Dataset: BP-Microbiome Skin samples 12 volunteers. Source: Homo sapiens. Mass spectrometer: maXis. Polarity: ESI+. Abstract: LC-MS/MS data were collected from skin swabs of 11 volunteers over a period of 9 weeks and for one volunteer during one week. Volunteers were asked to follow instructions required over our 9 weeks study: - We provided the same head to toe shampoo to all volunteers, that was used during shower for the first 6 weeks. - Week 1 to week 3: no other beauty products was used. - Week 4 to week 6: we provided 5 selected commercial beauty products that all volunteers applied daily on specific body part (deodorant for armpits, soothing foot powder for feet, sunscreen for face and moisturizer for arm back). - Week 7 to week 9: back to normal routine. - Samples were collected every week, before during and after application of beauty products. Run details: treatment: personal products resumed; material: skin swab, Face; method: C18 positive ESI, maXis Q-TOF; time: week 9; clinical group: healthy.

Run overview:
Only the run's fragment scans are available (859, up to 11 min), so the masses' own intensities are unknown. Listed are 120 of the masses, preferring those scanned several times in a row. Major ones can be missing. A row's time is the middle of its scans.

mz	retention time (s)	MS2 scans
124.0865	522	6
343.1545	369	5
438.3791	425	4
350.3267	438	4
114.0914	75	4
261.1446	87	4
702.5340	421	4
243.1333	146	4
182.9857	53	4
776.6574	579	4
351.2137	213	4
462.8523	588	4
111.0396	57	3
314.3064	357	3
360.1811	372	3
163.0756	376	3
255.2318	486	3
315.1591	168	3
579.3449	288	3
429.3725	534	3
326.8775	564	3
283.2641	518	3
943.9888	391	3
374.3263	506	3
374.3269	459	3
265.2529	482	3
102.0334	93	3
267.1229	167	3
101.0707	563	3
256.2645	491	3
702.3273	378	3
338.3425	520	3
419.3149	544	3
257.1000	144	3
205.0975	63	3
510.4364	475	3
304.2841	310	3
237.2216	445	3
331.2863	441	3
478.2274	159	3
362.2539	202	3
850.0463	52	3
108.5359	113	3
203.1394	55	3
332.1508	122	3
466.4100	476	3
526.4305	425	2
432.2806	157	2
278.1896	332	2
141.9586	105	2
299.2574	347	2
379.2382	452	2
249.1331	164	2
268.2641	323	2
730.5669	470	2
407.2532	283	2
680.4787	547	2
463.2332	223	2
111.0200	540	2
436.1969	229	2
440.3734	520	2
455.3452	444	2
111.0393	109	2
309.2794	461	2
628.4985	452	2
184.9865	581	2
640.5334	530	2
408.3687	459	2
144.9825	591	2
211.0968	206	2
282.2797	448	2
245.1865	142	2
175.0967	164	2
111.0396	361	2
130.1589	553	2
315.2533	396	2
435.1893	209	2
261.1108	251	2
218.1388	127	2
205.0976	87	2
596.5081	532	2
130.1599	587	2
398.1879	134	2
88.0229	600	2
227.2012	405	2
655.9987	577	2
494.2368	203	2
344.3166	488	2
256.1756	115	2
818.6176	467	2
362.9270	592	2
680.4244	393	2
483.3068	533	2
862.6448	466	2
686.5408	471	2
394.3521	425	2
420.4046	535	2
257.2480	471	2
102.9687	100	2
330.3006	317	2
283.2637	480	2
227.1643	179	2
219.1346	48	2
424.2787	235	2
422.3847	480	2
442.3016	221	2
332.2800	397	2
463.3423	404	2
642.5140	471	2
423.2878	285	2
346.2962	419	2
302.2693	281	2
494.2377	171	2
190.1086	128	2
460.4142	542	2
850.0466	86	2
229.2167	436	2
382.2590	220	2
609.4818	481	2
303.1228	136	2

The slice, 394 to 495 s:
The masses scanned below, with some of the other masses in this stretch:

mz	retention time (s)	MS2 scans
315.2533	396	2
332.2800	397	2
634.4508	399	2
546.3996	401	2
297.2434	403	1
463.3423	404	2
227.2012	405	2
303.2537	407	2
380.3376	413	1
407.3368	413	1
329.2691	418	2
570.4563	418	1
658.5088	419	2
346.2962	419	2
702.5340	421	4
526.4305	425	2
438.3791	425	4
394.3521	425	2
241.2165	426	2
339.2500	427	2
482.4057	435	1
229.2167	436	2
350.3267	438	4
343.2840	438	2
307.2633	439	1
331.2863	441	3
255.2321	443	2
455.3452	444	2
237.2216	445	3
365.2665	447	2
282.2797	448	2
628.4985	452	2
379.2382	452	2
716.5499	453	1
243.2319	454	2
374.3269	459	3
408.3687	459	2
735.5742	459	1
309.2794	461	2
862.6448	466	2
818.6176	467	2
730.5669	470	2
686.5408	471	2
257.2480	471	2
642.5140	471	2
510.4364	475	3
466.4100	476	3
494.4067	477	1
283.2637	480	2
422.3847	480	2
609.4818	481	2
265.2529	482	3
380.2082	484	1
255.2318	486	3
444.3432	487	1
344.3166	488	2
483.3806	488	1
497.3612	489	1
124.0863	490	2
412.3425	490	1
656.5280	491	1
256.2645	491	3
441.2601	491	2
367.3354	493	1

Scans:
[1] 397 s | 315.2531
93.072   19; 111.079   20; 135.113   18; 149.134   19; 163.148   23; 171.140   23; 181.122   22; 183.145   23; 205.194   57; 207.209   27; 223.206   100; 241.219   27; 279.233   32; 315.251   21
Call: C18H35O4+; most likely C18H34O4 as [M+H]+. No structure assigned.

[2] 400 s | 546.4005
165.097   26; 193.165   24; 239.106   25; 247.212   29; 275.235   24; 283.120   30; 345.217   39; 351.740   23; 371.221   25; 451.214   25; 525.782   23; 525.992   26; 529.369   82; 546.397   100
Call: Best ion formula, uncertain: C29H56NO8+. This scan alone may not settle the call.

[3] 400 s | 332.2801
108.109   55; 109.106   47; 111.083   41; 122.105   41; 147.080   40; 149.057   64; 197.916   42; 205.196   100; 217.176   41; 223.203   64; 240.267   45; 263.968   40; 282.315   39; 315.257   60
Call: Elutes with scan 1, and the two masses fit one molecule, C18H34O4, as [M+H]+ there and [M+NH4]+ here. The ion is then C18H38NO4+.

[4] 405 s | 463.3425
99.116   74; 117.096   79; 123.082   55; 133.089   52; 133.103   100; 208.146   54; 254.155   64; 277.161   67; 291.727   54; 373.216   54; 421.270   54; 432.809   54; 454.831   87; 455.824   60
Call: Best ion formula, uncertain: C28H47O5+. This scan alone may not settle the call. Much of the strong signal is not assigned to this ion.

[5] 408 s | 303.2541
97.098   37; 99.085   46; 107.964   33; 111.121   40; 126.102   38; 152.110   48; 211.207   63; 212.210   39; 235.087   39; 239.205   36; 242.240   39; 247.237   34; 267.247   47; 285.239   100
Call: Best ion formula, uncertain: C17H35O4+. Much of the strong signal is not assigned to this ion.

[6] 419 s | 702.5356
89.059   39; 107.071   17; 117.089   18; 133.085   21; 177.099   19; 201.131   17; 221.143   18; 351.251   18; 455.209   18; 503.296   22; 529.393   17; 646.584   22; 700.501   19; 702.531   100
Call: Best ion formula, uncertain: C35H76NO12+. This scan alone may not settle the call.

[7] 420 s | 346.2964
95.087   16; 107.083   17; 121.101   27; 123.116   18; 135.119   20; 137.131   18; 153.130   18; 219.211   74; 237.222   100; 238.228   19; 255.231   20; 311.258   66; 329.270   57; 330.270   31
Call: Peaks explained: 329.270 C19H37O4+, 311.258 C19H35O3+, 255.231 C16H31O2+, 237.222 C16H29O+, 219.211 C16H27+, 121.101 C9H13+. C19H40NO4+; most likely C19H36O4 as [M+NH4]+. No structure assigned. Confidence 0.92. Class: Glycerolipids.

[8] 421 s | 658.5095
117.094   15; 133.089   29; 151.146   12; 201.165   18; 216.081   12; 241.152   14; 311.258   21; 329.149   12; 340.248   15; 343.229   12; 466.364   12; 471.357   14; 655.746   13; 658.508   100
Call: Best ion formula, uncertain: C33H72NO11+. This scan alone may not settle the call.

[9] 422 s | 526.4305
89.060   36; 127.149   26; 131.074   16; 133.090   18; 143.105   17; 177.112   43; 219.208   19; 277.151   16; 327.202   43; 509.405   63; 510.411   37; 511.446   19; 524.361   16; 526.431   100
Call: Best ion formula, uncertain: C27H60NO8+. This scan alone may not settle the call.

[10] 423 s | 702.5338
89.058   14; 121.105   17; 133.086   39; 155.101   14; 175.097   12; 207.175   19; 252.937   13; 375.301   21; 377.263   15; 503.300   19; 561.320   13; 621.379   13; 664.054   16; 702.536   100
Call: Best ion formula, uncertain: C35H76NO12+. This scan alone may not settle the call.

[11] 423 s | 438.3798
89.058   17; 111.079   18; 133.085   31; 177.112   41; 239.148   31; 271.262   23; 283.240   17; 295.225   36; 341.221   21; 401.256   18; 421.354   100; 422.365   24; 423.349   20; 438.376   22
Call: Ion formula C23H52NO6+; adduct and structure open. This scan alone may not settle the call. Much of the strong signal is not assigned to this ion.

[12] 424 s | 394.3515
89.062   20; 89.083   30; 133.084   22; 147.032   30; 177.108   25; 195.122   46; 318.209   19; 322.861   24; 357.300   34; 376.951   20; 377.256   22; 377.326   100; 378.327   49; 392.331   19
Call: Ion formula C21H48NO5+; adduct and structure open. This scan alone may not settle the call. Much of the strong signal is not assigned to this ion.

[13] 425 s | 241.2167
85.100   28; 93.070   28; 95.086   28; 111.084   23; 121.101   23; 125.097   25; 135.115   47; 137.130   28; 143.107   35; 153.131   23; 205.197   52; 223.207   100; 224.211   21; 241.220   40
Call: Assigned ions: 223.207 C15H27O+, 143.107 C8H15O2+, 125.097 C8H13O+, 95.086 C7H11+, 93.070 C7H9+, 85.100 C6H13+. Ion formula C15H29O2+; adduct and structure open.

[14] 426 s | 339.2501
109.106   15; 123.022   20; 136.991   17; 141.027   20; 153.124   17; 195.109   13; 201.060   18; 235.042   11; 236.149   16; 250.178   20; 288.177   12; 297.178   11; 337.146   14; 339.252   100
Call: Best ion formula, uncertain: C18H36NaO4+. Another ion of the same compound would help confirm this.

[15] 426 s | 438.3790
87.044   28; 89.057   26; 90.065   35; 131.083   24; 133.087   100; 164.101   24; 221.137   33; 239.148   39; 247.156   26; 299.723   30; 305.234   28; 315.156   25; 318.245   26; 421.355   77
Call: Ion formula C23H52NO6+; adduct and structure open. This scan alone may not settle the call. Much of the strong signal is not assigned to this ion.

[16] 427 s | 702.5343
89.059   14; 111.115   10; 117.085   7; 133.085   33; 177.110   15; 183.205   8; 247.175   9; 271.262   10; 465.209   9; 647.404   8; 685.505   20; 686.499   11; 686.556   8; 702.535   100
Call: Best ion formula, uncertain: C35H76NO12+. This scan alone may not settle the call.

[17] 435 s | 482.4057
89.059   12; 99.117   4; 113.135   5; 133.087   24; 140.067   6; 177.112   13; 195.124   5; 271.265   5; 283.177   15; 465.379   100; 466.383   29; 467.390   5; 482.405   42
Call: C25H56NO7+; most likely C25H52O7 as [M+NH4]+. No structure assigned. Confidence 0.87. Class: Organooxygen compounds.
Possible structures for C25H52O7 [M+NH4]+ (probability):
  CCCCCCCCCCCCCOCCOCCOCCOCCOCCOCCO: 33%
  CC(C)CCCCCCCCCCOCCOCCOCCOCCOCCOCCO: 15%
  something else: 52%

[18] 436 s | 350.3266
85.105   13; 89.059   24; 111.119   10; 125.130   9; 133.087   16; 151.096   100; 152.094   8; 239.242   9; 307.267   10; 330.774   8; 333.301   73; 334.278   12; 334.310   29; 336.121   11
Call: [M+NH4]+ of C19H40O4; a weak lead is 2-[2-(2-tridecoxyethoxy)ethoxy]ethanol, CCCCCCCCCCCCCOCCOCCOCCO or something close to it. Confidence 0.51. Class: Organooxygen compounds.

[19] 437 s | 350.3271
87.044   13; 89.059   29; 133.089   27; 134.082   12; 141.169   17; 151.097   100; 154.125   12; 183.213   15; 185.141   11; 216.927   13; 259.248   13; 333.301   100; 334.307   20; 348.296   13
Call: Best ion formula, uncertain: C19H44NO4+. Confidence 0.57.
Possible structures for C19H40O4 [M+NH4]+ (probability):
  2-[2-(2-tridecoxyethoxy)ethoxy]ethanol, CCCCCCCCCCCCCOCCOCCOCCO: 49%
  something else: 51%

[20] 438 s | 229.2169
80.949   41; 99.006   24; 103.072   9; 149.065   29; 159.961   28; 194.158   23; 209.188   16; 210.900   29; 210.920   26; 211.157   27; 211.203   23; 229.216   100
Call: Ion formula C14H29O2+; adduct and structure open. This scan alone may not settle the call. Much of the strong signal is not assigned to this ion.

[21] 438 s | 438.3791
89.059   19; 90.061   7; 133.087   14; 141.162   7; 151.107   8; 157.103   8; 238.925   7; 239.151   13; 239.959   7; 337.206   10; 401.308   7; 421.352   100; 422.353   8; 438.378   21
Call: Best ion formula, uncertain: C23H52NO6+. Another ion of the same compound would help confirm this. Confidence 0.65.

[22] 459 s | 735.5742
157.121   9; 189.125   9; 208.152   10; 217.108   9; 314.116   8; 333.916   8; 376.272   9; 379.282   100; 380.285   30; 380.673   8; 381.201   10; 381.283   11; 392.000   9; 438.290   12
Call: Tentatively the lipid MG 18:1 (C21H40O4, [2M+Na]+). Another ion of the same compound would help confirm this. Confidence 0.52.

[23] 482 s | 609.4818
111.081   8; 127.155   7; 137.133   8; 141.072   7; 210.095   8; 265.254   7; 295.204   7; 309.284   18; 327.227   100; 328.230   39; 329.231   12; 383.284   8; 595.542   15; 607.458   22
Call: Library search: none. No formula scored well. Fragments with one fitting formula: 137.133 C10H17+.

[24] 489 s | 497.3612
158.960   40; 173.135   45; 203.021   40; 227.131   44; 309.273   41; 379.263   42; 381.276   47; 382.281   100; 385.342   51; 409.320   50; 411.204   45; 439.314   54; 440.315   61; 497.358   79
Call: Best ion formula, uncertain: C30H50NaO4+. Another ion of the same compound would help confirm this. Much of the strong signal is not assigned to this ion.

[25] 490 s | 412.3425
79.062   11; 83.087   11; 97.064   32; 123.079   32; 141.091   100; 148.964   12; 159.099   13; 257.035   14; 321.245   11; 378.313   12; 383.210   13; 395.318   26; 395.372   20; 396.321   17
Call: Assigned product ions: 395.318 C24H43O4+, 141.091 C8H13O2+, 123.079 C8H11O+, 97.064 C6H9O+. Best ion formula, uncertain: C24H46NO4+. Confidence 0.62.

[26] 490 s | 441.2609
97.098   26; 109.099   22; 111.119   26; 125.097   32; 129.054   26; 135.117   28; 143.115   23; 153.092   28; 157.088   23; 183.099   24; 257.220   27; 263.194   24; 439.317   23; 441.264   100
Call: Best ion formula, uncertain: C25H38NaO5+. Another ion of the same compound would help confirm this.

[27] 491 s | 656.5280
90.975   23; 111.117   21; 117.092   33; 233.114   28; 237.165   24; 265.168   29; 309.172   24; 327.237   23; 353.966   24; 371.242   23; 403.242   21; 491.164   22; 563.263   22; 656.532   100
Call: Best ion formula, uncertain: C34H74NO10+. This scan alone may not settle the call.

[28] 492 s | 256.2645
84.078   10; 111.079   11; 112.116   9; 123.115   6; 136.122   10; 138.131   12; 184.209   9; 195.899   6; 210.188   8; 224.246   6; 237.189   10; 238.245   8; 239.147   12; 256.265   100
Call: Best ion formula, uncertain: C16H34NO+. This scan alone may not settle the call.

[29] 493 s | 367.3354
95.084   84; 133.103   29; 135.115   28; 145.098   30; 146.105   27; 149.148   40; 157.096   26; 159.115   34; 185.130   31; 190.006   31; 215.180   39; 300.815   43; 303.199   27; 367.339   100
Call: Best ion formula, uncertain: C27H43+. This scan alone may not settle the call. Much of the strong signal is not assigned to this ion.

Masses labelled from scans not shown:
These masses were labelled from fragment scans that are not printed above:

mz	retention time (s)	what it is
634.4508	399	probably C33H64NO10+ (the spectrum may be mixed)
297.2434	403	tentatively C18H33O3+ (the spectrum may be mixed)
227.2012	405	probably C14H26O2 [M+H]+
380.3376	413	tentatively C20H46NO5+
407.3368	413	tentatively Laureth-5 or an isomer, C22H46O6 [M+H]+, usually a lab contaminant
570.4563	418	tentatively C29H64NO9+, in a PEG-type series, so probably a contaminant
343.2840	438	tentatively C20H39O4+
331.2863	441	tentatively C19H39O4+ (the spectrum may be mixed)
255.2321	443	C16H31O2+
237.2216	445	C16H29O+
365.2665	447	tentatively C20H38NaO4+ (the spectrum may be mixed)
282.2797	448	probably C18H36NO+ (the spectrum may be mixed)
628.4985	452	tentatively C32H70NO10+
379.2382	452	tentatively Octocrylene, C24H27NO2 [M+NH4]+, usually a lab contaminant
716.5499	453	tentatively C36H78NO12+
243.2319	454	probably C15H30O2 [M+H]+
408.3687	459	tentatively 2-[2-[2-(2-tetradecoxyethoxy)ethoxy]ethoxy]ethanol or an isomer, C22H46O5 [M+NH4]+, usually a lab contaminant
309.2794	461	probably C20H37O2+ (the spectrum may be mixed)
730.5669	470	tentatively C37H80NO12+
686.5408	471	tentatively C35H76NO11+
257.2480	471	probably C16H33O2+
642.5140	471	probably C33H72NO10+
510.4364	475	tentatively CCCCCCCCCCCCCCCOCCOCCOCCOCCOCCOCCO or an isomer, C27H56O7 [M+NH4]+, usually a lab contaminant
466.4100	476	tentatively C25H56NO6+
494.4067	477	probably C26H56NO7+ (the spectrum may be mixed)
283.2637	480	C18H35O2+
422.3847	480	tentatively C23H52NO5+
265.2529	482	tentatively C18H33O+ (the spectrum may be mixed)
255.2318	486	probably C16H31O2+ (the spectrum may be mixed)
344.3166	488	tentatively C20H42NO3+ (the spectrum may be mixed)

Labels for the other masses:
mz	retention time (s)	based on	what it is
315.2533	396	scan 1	probably C18H34O4 [M+H]+
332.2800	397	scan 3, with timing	probably [M+NH4]+ of the molecule that gives 315.2533 (C18H34O4)
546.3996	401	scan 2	tentatively C29H56NO8+
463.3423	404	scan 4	tentatively C28H47O5+ (the spectrum may be mixed)
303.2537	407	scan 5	tentatively C17H35O4+ (the spectrum may be mixed)
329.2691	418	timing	probably [M+H]+ of the molecule that gives 346.2962 (C19H36O4)
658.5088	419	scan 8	tentatively C33H72NO11+, in a PEG-type series, so probably a contaminant
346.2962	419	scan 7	probably C19H36O4 [M+NH4]+
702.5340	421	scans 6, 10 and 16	tentatively C35H76NO12+, in a PEG-type series, so probably a contaminant
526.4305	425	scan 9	tentatively C27H60NO8+, in a PEG-type series, so probably a contaminant
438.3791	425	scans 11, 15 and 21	probably C23H52NO6+ (the spectrum may be mixed), in a PEG-type series, so probably a contaminant
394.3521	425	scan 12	probably C21H48NO5+ (the spectrum may be mixed), in a PEG-type series, so probably a contaminant
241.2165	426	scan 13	probably C15H29O2+
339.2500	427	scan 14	tentatively C18H36NaO4+
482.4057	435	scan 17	probably C25H52O7 [M+NH4]+, in a PEG-type series, so probably a contaminant
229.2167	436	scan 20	probably C14H29O2+ (the spectrum may be mixed)
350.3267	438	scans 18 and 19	tentatively 2-[2-(2-tridecoxyethoxy)ethoxy]ethanol or an isomer, C19H40O4 [M+NH4]+, usually a lab contaminant
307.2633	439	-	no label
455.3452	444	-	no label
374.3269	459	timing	probably [M+NH4]+ of the molecule that gives 735.5742 (tentatively MG 18:1)
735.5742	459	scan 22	tentatively MG 18:1, C21H40O4 [2M+Na]+
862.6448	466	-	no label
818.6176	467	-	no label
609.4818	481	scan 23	no label
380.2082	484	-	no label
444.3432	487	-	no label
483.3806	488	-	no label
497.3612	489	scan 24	tentatively C30H50NaO4+ (the spectrum may be mixed)
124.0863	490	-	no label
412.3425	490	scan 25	tentatively C24H46NO4+
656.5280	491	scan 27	tentatively C34H74NO10+
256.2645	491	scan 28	tentatively C16H34NO+
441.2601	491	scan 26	tentatively C25H38NaO5+
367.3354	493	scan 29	tentatively C27H43+ (the spectrum may be mixed)

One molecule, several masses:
- At 396 s, 2 masses probably come from one molecule, C18H34O4: 315.2533 [M+H]+ and 332.2800 [M+NH4]+.
- At 419 s, 2 masses probably come from one molecule, C19H36O4: 346.2962 [M+NH4]+ and 329.2691 [M+H]+.
- At 459 s, 2 masses probably come from one molecule, tentatively MG 18:1 (C21H40O4): 735.5742 [2M+Na]+ and 374.3269 [M+NH4]+.